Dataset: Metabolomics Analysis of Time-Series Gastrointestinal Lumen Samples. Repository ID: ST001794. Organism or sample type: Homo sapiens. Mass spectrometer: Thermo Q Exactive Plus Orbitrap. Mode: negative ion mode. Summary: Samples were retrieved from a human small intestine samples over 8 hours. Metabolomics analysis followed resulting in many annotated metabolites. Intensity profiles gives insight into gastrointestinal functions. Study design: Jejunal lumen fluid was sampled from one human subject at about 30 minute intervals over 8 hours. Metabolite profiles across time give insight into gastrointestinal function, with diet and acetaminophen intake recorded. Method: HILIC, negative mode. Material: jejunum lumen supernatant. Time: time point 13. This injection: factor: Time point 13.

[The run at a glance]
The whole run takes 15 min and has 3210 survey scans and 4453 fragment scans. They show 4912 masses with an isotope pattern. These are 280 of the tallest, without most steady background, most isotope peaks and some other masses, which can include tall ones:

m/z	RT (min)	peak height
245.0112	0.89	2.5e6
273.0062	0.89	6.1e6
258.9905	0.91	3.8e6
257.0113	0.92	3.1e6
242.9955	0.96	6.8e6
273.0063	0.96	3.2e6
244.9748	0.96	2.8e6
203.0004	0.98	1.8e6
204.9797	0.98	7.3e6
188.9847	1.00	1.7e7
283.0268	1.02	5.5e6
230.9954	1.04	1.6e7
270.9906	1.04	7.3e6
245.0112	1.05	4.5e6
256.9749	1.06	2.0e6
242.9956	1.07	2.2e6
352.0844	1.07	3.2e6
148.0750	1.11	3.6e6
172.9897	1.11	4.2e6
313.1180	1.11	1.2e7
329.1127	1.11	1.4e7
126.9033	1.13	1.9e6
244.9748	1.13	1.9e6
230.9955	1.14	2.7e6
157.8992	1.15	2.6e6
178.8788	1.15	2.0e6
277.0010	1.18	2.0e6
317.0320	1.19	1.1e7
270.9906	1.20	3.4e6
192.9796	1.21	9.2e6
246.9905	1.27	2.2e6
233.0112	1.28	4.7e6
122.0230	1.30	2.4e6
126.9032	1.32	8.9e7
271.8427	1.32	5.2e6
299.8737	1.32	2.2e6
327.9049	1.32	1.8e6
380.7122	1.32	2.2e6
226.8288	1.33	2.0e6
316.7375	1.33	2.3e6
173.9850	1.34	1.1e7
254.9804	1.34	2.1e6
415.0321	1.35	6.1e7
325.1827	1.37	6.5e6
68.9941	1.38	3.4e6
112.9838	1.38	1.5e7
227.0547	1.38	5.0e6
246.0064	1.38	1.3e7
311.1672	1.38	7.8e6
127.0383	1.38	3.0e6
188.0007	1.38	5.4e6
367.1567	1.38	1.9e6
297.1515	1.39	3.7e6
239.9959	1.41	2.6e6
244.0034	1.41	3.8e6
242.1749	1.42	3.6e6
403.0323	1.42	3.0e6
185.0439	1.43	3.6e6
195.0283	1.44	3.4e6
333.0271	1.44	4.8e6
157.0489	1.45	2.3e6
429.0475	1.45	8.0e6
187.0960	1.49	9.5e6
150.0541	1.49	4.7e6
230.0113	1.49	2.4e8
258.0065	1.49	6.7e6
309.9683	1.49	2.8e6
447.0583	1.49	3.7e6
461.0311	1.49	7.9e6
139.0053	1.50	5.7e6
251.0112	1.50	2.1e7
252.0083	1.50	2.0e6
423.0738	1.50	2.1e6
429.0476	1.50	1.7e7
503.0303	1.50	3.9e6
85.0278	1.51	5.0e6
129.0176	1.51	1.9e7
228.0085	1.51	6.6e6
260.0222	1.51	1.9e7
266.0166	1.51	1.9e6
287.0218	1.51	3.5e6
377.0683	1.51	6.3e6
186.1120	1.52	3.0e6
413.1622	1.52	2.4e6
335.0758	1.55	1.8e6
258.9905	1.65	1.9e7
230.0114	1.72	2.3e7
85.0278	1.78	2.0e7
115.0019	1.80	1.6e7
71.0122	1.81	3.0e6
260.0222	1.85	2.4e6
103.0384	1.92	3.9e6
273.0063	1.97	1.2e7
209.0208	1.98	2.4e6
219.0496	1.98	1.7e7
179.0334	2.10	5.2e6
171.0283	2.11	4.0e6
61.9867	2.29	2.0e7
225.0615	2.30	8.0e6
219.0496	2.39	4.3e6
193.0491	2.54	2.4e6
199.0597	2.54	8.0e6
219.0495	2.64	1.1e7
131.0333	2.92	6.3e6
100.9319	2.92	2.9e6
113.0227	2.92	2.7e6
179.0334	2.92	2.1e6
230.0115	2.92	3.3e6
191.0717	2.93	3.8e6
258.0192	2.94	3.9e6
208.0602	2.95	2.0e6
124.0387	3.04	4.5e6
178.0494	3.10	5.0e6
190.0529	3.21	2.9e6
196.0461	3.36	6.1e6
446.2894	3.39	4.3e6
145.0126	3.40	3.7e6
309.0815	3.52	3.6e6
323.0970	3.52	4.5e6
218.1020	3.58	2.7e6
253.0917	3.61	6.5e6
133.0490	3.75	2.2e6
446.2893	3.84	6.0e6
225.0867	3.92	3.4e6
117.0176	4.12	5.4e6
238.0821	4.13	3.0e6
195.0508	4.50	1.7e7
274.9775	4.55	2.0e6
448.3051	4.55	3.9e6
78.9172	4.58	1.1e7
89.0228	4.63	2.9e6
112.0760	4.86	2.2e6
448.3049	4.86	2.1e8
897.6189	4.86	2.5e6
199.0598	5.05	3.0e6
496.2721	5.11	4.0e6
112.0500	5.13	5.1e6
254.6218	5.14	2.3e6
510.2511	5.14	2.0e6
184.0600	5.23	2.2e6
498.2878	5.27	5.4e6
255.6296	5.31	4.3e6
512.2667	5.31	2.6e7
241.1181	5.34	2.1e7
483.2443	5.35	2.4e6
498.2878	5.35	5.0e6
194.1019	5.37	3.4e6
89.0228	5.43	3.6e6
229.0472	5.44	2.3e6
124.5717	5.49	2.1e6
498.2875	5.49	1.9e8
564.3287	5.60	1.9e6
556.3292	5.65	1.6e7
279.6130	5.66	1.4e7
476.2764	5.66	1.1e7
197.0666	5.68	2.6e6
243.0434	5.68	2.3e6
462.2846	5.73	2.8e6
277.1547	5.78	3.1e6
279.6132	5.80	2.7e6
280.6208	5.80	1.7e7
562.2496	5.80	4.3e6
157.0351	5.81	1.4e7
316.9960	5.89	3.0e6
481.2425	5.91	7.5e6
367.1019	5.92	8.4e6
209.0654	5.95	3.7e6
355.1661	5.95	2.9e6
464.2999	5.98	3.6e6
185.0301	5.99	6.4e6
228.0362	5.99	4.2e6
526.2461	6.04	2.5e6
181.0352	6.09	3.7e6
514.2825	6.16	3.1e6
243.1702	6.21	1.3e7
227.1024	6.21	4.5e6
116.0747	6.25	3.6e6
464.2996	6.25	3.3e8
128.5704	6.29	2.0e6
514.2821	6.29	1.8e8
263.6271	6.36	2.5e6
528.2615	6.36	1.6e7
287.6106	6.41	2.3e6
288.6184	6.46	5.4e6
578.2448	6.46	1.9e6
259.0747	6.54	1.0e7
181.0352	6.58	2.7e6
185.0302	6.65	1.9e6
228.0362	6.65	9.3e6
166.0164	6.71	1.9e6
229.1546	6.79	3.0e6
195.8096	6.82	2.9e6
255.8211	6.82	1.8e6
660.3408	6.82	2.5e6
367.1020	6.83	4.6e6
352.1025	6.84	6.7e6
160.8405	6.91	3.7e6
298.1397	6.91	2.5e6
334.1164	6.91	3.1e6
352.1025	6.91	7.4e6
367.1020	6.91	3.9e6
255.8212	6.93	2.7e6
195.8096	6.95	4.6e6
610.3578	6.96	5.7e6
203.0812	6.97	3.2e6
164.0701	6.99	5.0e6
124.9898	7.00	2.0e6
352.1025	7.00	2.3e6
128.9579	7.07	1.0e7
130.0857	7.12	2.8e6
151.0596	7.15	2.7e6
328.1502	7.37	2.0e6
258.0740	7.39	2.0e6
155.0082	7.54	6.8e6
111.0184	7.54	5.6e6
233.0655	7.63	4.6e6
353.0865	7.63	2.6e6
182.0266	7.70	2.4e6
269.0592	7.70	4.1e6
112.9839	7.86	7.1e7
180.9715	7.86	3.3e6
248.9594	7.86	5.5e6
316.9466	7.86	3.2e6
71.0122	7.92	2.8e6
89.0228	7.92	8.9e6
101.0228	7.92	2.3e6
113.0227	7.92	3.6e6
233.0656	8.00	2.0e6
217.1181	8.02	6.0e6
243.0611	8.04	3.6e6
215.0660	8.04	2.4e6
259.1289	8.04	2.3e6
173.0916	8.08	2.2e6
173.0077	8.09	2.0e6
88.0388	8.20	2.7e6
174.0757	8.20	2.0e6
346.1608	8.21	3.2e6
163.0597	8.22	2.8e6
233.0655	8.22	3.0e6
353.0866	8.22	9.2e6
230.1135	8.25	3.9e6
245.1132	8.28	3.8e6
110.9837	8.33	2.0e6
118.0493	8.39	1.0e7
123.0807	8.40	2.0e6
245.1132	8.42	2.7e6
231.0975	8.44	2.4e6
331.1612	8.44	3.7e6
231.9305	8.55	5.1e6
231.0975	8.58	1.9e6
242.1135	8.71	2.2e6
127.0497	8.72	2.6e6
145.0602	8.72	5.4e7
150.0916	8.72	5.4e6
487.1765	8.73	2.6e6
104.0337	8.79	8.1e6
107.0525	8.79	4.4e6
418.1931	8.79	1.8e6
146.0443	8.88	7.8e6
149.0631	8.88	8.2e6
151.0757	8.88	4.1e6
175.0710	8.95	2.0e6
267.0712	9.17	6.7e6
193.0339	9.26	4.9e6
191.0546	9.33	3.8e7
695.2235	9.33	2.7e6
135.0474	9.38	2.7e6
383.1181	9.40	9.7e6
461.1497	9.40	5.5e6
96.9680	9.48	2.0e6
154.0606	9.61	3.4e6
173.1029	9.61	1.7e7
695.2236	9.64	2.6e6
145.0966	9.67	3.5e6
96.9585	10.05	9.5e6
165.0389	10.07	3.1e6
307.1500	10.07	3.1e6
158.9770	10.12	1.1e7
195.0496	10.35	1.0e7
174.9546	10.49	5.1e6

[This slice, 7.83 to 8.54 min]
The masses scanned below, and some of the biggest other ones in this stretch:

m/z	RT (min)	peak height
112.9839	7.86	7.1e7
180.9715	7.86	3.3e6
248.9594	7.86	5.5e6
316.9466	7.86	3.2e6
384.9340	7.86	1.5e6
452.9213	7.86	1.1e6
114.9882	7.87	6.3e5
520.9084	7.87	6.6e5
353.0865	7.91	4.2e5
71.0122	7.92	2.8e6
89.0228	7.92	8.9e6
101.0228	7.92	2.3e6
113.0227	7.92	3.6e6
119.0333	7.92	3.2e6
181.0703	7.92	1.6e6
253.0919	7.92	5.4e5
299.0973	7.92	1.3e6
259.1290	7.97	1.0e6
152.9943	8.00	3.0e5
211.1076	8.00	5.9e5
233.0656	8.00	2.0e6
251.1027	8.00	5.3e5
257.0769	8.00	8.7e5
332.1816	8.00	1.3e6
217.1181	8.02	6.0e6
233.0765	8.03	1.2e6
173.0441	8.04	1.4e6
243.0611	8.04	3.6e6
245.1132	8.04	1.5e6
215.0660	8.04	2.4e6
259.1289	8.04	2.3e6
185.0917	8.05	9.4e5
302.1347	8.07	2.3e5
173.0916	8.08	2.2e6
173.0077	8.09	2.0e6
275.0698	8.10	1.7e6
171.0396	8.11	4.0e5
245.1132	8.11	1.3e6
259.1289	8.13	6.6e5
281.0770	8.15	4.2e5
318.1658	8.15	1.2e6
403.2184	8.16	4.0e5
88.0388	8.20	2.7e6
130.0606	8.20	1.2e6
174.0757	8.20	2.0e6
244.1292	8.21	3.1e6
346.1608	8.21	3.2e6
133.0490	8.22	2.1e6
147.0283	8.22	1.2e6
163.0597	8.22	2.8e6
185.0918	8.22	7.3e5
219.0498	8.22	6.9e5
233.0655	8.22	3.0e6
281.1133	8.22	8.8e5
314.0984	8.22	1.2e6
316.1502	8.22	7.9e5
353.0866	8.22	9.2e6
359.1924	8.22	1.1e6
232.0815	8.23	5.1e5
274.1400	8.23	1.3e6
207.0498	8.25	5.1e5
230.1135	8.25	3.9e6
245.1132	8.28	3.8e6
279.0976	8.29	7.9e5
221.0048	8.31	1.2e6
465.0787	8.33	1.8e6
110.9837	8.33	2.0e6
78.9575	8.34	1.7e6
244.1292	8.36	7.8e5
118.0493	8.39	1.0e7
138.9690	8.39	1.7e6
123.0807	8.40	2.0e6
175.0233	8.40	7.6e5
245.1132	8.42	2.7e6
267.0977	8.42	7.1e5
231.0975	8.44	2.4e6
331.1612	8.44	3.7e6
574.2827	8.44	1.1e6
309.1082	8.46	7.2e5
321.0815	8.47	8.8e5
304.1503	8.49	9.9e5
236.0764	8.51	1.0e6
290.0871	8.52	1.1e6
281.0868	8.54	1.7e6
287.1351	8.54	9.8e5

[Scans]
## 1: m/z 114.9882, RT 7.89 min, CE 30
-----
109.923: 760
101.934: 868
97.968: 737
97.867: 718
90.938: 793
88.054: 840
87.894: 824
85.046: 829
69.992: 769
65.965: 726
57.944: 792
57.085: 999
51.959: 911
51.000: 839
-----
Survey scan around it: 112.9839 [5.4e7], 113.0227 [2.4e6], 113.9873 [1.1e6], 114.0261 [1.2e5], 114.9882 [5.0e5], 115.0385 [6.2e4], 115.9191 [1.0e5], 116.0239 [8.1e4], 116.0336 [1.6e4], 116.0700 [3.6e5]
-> Likely inorganic or metal-containing ion.

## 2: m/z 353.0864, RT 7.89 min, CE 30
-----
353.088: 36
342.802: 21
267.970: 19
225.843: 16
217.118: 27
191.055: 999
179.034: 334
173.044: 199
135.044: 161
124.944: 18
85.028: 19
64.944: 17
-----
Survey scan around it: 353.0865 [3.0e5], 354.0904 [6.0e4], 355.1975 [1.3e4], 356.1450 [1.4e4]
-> [M-H]- of C16H18O9, probably Chlorogenic Acid, O=C(C=Cc1ccc(O)c(O)c1)OC1CC(O)(C(=O)O)CC(O)C1O. Likely class: Organooxygen compounds.
Candidates for C16H18O9 [M-H]-, with the chance of each: Chlorogenic Acid, O=C(C=Cc1ccc(O)c(O)c1)OC1CC(O)(C(=O)O)CC(O)C1O 0.87 | other 0.13

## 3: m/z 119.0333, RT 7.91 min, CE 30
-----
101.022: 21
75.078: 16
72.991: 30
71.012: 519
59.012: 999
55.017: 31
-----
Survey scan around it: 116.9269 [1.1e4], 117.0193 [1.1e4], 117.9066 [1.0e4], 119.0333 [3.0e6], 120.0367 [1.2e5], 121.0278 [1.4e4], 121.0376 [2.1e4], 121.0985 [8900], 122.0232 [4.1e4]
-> Composition C4H7O4-; not identified further.

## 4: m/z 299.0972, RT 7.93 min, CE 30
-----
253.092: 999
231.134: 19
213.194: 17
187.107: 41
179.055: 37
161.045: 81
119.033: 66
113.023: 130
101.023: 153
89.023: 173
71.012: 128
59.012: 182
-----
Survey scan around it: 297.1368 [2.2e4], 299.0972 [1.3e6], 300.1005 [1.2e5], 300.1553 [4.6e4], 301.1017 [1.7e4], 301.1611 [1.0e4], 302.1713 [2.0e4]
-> Composition C10H19O10-; not identified further. Likely class: Glycerolipids.

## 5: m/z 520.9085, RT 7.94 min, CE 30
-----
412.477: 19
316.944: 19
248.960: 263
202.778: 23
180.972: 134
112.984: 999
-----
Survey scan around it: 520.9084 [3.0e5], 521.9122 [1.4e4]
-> Likely inorganic or metal-containing ion.

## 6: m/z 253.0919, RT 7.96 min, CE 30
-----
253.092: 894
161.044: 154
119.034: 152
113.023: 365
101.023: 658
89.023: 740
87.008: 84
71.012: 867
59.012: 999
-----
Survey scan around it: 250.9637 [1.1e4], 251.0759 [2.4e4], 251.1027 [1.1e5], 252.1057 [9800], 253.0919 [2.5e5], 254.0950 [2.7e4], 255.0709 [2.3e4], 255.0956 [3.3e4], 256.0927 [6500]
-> Appears at about the same time as scan 4, whose fragments include this mass, so it may be a piece broken off in the ion source. From this scan alone: [M-H]- of C9H18O8; a weak lead is OCC(O)COC1OC(CO)C(O)C(O)C1O or something close to it. Likely class: Glycerolipids.

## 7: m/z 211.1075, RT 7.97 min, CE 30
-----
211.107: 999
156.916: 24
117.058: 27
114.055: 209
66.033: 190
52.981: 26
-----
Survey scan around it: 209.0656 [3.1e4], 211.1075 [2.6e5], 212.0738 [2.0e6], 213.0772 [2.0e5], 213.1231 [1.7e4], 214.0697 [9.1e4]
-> Best ion formula, uncertain: C10H15N2O3-.
Candidates for C10H16N2O3 [M-H]-, with the chance of each: Pro-Pro, O=C(O)C1CCCN1C(=O)C1CCCN1 0.35 | 2-(cyclobutylcarbamoylamino)-2-cyclopropylacetic acid, O=C(NC1CCC1)NC(C(=O)O)C1CC1 0.03 | other 0.62

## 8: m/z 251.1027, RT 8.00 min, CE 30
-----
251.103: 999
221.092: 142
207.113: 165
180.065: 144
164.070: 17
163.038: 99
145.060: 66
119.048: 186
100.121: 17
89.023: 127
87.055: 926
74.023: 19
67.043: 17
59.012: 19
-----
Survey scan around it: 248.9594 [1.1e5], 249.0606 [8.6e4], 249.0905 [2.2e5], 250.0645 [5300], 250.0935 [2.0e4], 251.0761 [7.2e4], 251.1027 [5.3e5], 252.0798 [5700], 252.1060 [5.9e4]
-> [M-H]- of C12H16N2O4; a weak lead is CC(N)C(=O)NC(Cc1ccc(O)cc1)C(=O)O or something close to it. Likely class: Carboxylic acids and derivatives.

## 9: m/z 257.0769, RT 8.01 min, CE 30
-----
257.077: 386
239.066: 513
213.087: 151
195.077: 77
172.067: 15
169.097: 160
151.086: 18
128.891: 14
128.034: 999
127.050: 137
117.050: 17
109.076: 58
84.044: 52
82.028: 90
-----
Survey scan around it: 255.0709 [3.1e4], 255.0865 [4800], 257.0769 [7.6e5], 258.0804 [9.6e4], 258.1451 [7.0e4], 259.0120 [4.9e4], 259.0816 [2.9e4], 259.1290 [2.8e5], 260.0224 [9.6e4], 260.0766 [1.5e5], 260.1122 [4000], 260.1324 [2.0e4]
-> Composition C10H13N2O6-; not identified further. Likely class: Carboxylic acids and derivatives.

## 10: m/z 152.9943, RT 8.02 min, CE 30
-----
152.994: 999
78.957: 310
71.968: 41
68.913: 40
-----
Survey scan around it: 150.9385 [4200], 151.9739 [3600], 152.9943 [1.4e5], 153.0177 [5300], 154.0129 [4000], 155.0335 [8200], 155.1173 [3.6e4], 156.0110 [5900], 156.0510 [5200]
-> Best ion formula, uncertain: C3H6O5P-.

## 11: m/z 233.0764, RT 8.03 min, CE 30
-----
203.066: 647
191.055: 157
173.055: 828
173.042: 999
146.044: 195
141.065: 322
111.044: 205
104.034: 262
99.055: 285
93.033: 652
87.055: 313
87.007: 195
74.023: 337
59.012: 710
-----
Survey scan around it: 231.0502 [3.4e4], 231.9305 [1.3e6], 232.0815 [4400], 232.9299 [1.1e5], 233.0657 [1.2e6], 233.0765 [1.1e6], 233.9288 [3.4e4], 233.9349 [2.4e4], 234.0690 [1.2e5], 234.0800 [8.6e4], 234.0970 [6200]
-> Composition C8H13N2O6-; not identified further. This ion alone may not settle the call.

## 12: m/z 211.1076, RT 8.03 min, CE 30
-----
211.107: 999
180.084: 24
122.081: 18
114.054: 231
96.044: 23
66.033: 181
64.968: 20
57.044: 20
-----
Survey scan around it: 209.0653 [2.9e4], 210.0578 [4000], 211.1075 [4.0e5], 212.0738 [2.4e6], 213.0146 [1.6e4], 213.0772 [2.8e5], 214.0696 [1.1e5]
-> Likely formula C10H16N2O3 ([M-H]-, ion C10H15N2O3-). Likely class: Carboxylic acids and derivatives.
Candidates for C10H16N2O3 [M-H]-, with the chance of each: Pro-Pro, O=C(O)C1CCCN1C(=O)C1CCCN1 0.46 | other 0.54

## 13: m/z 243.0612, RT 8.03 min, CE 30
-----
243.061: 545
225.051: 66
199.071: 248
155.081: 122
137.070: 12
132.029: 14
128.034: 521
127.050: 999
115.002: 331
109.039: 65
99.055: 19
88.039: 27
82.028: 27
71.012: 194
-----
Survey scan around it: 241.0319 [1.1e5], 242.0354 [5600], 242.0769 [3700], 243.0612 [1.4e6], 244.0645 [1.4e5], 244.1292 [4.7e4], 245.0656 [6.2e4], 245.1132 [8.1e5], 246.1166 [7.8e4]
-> Composition C9H11N2O6-; not identified further. Likely class: Peptidomimetics.

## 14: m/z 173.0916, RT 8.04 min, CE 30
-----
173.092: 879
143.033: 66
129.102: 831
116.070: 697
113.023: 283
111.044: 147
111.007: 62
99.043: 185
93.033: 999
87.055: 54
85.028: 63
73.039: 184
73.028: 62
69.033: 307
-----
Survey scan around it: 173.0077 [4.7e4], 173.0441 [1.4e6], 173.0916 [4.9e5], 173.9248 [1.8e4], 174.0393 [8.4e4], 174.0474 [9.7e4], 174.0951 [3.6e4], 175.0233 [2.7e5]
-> [M-H]- of C7H14N2O3; a weak lead is Gly-Val, CC(C)C(NC(=O)CN)C(=O)O or something close to it. Likely class: Carboxylic acids and derivatives. The spectrum may be mixed.
Candidates for C7H14N2O3 [M-H]-, with the chance of each: Gly-Val, CC(C)C(NC(=O)CN)C(=O)O 0.23 | Glycylnorvaline, CCCC(NC(=O)CN)C(=O)O 0.04 | other 0.73

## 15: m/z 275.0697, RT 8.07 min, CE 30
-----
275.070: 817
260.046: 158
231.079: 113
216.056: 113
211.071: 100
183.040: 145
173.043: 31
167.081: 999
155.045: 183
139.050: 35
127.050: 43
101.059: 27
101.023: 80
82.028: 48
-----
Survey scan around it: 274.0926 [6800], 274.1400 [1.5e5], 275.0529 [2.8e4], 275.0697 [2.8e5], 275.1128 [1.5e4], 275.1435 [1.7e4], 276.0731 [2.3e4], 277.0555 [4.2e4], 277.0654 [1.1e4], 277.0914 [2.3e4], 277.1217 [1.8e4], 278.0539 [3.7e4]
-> Likely formula C10H16N2O5S ([M-H]-, ion C10H15N2O5S-). Likely class: Carboxylic acids and derivatives.
Candidates for C10H16N2O5S [M-H]-, with the chance of each: CS(=O)CCC(NC(=O)C1CCC(=O)N1)C(=O)O (in silico) 0.13 | other 0.87

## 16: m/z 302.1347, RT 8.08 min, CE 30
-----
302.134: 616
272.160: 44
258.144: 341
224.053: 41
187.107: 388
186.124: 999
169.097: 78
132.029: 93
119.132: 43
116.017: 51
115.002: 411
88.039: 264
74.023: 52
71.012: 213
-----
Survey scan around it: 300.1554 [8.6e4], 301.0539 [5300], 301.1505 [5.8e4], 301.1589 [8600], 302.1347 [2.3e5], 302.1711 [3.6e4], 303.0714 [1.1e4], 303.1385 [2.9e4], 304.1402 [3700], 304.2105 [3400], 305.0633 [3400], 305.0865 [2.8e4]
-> Composition C12H20N3O6-; not identified further.

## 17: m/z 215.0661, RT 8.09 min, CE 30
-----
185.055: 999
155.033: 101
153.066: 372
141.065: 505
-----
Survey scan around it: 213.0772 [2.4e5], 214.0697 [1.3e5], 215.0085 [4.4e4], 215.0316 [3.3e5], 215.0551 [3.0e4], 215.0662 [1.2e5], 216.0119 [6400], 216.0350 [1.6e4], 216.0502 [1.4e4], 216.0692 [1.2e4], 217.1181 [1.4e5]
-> Likely formula C8H12N2O5 ([M-H]-, ion C8H11N2O5-). Likely class: Carboxylic acids and derivatives. The spectrum may be mixed.
Candidates for C8H12N2O5 [M-H]-, with the chance of each: O=C1CCC(C(=O)NC(CO)C(=O)O)N1 0.20 | other 0.80

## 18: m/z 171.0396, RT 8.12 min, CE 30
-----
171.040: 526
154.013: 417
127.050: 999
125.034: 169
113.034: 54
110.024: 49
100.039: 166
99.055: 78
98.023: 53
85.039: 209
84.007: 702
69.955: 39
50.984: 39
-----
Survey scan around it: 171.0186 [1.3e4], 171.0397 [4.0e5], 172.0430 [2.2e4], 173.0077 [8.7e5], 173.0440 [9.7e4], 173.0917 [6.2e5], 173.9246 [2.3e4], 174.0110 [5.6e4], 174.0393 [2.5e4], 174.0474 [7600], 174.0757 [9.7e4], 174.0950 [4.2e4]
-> Composition C6H7N2O4-; not identified further. Likely class: Carboxylic acids and derivatives.

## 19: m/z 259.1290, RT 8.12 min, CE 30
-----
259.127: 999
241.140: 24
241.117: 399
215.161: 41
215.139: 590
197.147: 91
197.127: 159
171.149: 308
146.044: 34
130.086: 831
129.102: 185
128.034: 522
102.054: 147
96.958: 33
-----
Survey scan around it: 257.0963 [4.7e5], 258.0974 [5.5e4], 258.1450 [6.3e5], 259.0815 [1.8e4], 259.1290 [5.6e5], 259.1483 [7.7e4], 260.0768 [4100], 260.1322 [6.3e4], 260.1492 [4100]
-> [M-H]- of C11H20N2O5; a weak lead is Leu-Glu, CC(C)CC(N)C(=O)NC(CCC(=O)O)C(=O)O or something close to it. Likely class: Carboxylic acids and derivatives.
Candidates for C11H20N2O5 [M-H]-, with the chance of each: Leu-Glu, CC(C)CC(N)C(=O)NC(CCC(=O)O)C(=O)O 0.10 | Isoleucylglutamate, CCC(C)C(N)C(=O)NC(CCC(=O)O)C(=O)O 0.07 | other 0.83

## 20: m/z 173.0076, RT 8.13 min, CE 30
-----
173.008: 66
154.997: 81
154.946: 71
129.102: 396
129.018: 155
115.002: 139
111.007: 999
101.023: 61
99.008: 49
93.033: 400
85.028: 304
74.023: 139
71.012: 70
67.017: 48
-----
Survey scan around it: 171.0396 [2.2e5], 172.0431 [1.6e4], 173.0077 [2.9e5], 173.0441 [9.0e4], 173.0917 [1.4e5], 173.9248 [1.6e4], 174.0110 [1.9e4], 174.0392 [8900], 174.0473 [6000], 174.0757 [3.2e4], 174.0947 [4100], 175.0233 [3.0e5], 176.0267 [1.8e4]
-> Likely formula C6H6O6 ([M-H]-, ion C6H5O6-).

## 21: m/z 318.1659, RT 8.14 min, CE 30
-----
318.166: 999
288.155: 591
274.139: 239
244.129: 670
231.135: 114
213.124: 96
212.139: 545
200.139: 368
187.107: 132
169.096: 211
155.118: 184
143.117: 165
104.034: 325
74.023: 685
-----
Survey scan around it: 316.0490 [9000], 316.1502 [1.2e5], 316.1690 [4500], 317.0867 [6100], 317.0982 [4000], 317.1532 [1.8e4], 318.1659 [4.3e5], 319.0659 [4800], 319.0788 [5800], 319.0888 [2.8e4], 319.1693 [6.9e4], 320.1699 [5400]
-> Composition C13H24N3O6-; not identified further. Likely class: Polypeptides.

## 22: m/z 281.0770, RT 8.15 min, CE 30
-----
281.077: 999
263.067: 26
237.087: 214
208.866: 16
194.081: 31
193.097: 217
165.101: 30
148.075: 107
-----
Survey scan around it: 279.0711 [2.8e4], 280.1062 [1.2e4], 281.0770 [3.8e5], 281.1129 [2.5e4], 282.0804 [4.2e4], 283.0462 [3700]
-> Likely formula C12H14N2O6 ([M-H]-, ion C12H13N2O6-). Likely class: Carboxylic acids and derivatives.

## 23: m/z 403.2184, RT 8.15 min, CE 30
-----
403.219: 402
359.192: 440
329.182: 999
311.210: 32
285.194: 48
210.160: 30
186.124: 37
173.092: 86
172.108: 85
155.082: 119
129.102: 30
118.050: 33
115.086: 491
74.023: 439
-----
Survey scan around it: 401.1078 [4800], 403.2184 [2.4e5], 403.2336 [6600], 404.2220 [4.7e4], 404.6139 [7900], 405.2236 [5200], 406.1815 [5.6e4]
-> Composition C17H31N4O7-; not identified further. Likely class: Polypeptides.

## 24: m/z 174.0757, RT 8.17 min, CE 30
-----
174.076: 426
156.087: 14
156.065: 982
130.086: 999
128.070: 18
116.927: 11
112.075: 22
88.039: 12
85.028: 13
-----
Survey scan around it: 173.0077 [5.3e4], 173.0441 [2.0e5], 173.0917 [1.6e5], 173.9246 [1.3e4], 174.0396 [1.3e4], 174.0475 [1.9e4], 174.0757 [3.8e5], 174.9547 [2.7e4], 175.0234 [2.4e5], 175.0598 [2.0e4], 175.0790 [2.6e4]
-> Likely formula C7H13NO4 ([M-H]-, ion C7H12NO4-). Likely class: Carboxylic acids and derivatives.
Candidates for C7H13NO4 [M-H]-, with the chance of each: 2-(dimethylamino)pentanedioic acid, CN(C)C(CCC(=O)O)C(=O)O 0.28 | 2-(ethylamino)pentanedioic acid, CCNC(CCC(=O)O)C(=O)O 0.10 | other 0.62

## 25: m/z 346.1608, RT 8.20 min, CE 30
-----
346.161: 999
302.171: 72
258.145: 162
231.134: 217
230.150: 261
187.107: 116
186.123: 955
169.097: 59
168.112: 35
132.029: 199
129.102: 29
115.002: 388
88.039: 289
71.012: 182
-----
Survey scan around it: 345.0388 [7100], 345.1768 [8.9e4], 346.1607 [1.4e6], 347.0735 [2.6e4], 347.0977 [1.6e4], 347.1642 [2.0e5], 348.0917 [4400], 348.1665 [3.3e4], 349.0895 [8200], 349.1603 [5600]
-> [M-H]- of C14H25N3O7; a weak lead is Ile-Thr-Asp, CCC(C)C(N)C(=O)NC(C(=O)NC(CC(=O)O)C(=O)O)C(C)O or something close to it. Likely class: Polypeptides.

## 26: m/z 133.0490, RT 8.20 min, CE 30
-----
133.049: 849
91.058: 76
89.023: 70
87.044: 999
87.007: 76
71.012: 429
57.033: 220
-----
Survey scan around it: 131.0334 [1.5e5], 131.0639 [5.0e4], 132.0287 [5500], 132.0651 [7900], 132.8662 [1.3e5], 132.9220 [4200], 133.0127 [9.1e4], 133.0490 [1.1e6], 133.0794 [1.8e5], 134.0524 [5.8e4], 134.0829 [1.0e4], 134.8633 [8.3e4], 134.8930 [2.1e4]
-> Composition C5H9O4-; not identified further.

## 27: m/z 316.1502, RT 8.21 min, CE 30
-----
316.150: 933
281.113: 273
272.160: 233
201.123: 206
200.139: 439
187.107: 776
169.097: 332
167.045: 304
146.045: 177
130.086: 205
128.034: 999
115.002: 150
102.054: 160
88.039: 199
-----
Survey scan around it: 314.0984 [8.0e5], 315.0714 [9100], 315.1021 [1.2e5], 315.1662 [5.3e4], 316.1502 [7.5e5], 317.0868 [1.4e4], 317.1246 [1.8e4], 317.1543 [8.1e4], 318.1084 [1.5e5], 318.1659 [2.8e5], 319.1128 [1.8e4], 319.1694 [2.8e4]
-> Likely formula C13H23N3O6 ([M-H]-, ion C13H22N3O6-).
Candidates for C13H23N3O6 [M-H]-, with the chance of each: Leu-Gly-Glu, CC(C)CC(N)C(=O)NCC(=O)NC(CCC(=O)O)C(=O)O 0.04 | Gly-Ile-Glu, CCC(C)C(NC(=O)CN)C(=O)NC(CCC(=O)O)C(=O)O 0.04 | Gly-Leu-Glu, CC(C)CC(NC(=O)CN)C(=O)NC(CCC(=O)O)C(=O)O 0.03 | other 0.89

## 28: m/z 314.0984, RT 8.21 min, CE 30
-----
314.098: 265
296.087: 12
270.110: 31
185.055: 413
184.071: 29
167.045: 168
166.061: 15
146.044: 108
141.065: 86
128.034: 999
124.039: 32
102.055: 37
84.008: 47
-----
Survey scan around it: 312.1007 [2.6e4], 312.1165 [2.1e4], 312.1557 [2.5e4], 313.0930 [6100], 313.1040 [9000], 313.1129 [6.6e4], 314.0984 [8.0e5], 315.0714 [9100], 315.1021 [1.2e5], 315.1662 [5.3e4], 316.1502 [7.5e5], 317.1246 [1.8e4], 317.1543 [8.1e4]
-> Composition C12H16N3O7-; not identified further.

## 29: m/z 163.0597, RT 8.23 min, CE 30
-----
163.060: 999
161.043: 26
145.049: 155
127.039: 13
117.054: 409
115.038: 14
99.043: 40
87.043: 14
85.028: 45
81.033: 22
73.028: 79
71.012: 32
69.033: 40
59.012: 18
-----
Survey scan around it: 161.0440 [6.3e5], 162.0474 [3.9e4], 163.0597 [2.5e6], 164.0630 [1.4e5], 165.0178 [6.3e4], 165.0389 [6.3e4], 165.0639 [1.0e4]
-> Composition C6H11O5-; not identified further.

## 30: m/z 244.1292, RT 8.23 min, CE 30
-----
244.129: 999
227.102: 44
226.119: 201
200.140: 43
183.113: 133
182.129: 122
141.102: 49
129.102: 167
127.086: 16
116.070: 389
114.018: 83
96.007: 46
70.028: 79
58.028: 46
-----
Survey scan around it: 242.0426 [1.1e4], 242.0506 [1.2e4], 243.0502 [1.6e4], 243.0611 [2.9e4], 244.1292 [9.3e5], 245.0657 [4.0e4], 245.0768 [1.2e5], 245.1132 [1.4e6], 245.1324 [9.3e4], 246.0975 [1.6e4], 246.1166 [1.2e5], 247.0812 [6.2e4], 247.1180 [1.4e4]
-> Composition C10H18N3O4-; not identified further. Likely class: Carboxylic acids and derivatives.

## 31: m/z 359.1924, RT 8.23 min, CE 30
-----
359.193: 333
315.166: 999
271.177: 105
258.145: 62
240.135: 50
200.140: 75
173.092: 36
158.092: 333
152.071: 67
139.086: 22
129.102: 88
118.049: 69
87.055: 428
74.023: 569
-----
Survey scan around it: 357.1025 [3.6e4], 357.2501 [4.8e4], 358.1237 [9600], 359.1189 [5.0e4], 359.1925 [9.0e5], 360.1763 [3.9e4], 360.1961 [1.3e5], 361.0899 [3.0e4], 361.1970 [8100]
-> Likely formula C15H28N4O6 ([M-H]-, ion C15H27N4O6-). Likely class: Polypeptides.
Candidates for C15H28N4O6 [M-H]-, with the chance of each: CC(N)C(=O)NC(C)C(=O)NC(C(=O)NC(C(=O)O)C(C)O)C(C)C (in silico) 0.22 | other 0.78

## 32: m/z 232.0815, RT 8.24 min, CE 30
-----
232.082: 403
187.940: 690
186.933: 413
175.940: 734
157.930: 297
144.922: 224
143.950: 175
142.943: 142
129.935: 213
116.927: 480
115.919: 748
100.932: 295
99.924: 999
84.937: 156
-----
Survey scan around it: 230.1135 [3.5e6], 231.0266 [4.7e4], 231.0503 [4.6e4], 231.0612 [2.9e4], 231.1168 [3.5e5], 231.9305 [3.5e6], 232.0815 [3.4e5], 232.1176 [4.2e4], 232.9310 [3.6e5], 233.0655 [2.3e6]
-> Likely inorganic or metal-containing ion. The spectrum may be mixed.

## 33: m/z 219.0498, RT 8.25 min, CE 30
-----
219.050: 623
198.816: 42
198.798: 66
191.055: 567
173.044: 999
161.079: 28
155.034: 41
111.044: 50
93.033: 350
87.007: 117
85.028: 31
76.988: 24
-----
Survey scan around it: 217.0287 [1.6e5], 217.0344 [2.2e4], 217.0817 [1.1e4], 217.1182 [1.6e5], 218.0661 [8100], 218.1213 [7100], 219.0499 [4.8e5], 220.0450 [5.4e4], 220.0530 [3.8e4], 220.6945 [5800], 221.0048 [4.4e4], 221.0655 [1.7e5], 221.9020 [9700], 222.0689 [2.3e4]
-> Composition C8H11O7-; not identified further. Likely class: Organooxygen compounds.

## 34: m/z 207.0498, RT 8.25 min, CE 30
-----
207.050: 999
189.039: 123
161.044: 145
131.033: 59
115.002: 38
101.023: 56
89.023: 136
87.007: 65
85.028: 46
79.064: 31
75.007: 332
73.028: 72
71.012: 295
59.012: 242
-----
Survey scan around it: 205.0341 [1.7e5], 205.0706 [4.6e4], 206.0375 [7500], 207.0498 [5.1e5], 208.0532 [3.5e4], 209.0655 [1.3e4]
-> Composition C7H11O7-; not identified further.

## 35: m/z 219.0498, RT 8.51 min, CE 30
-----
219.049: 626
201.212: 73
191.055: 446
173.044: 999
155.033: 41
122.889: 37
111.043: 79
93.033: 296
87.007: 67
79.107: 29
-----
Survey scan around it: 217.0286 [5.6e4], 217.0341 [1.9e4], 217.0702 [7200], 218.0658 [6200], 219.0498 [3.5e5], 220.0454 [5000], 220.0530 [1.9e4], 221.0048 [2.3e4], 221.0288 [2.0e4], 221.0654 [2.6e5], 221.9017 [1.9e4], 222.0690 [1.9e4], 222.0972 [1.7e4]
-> Composition C8H11O7-; not identified further. Likely class: Organooxygen compounds.

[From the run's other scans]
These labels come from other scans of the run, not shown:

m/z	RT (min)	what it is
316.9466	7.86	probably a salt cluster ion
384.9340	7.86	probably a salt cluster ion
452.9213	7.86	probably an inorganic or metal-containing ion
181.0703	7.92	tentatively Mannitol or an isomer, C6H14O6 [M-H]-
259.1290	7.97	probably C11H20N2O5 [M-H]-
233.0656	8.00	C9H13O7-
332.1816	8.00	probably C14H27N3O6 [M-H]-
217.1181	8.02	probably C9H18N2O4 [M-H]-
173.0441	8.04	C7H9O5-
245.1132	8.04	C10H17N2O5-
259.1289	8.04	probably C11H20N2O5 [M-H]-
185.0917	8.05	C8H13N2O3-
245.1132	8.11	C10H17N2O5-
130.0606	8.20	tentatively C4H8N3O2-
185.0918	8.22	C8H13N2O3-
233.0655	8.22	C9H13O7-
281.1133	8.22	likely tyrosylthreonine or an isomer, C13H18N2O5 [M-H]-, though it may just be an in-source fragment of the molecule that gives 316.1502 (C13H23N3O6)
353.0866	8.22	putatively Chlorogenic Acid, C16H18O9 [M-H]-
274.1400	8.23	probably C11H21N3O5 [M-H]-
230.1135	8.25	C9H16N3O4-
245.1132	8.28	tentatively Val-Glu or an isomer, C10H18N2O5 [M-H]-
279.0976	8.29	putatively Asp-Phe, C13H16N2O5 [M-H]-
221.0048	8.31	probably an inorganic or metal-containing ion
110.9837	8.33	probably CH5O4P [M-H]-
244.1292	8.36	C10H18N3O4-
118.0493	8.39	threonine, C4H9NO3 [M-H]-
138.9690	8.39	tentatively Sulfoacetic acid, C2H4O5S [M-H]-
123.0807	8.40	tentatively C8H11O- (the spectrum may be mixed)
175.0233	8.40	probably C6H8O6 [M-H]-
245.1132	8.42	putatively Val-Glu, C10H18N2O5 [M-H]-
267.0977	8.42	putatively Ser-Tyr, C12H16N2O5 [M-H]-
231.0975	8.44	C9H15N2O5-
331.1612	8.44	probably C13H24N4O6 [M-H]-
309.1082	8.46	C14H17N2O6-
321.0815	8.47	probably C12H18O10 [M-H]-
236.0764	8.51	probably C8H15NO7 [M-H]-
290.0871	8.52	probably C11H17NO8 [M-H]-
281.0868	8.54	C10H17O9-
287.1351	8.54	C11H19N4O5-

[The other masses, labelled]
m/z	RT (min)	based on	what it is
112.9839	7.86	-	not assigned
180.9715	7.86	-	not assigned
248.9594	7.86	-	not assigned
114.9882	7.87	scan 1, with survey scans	probably an isotope peak of 112.9839
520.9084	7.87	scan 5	probably an inorganic or metal-containing ion
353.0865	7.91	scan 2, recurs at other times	likely Chlorogenic Acid, C16H18O9 [M-H]- (perhaps background, or a peak's tail)
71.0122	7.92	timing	probably an in-source fragment of the molecule that gives 119.0333 (C4H7O4-)
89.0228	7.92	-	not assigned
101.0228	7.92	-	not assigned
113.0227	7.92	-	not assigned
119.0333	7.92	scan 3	C4H7O4-
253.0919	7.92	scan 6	tentatively OCC(O)COC1OC(CO)C(O)C(O)C1O or an isomer, C9H18O8 [M-H]-
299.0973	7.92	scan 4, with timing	probably [M+HCOO]- of the molecule that gives 253.0919 (tentatively OCC(O)COC1OC(CO)C(O)C(O)C1O or an isomer)
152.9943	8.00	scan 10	tentatively C3H6O5P-
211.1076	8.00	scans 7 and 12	probably C10H16N2O3 [M-H]-
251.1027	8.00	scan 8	tentatively CC(N)C(=O)NC(Cc1ccc(O)cc1)C(=O)O or an isomer, C12H16N2O4 [M-H]-
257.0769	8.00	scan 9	C10H13N2O6-
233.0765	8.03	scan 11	probably C8H13N2O6-
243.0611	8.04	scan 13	C9H11N2O6-
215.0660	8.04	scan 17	probably C8H12N2O5 [M-H]- (the spectrum may be mixed)
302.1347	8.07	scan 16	C12H20N3O6-
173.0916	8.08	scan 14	tentatively Gly-Val or an isomer, C7H14N2O3 [M-H]- (the spectrum may be mixed)
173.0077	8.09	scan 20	probably C6H6O6 [M-H]-
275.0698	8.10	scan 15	probably C10H16N2O5S [M-H]-
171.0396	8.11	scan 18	C6H7N2O4-
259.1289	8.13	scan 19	tentatively Leu-Glu or an isomer, C11H20N2O5 [M-H]-
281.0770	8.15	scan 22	probably C12H14N2O6 [M-H]-
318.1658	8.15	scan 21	C13H24N3O6-
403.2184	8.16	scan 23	C17H31N4O7-
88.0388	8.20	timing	probably an in-source fragment of the molecule that gives 346.1608 (tentatively Ile-Thr-Asp or an isomer)
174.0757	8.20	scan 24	probably C7H13NO4 [M-H]-
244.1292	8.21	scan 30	C10H18N3O4-
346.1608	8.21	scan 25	tentatively Ile-Thr-Asp or an isomer, C14H25N3O7 [M-H]-
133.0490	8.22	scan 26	C5H9O4-
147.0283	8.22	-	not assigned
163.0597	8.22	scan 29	C6H11O5-
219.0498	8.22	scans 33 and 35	C8H11O7-
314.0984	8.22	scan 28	C12H16N3O7-
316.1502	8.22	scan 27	probably C13H23N3O6 [M-H]-
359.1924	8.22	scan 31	probably C15H28N4O6 [M-H]-
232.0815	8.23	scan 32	probably an inorganic or metal-containing ion
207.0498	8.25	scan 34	C7H11O7-
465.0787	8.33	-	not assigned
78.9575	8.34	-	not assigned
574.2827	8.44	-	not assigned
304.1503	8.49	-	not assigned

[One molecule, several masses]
- At 7.92 min, 2 masses probably come from one molecule, tentatively OCC(O)COC1OC(CO)C(O)C(O)C1O or an isomer (C9H18O8): 253.0919 [M-H]- and 299.0973 [M+HCOO]-.
- At 8.21 min, 2 masses probably come from one molecule, tentatively Ile-Thr-Asp or an isomer (C14H25N3O7): 346.1608 [M-H]- and 88.0388 fragment.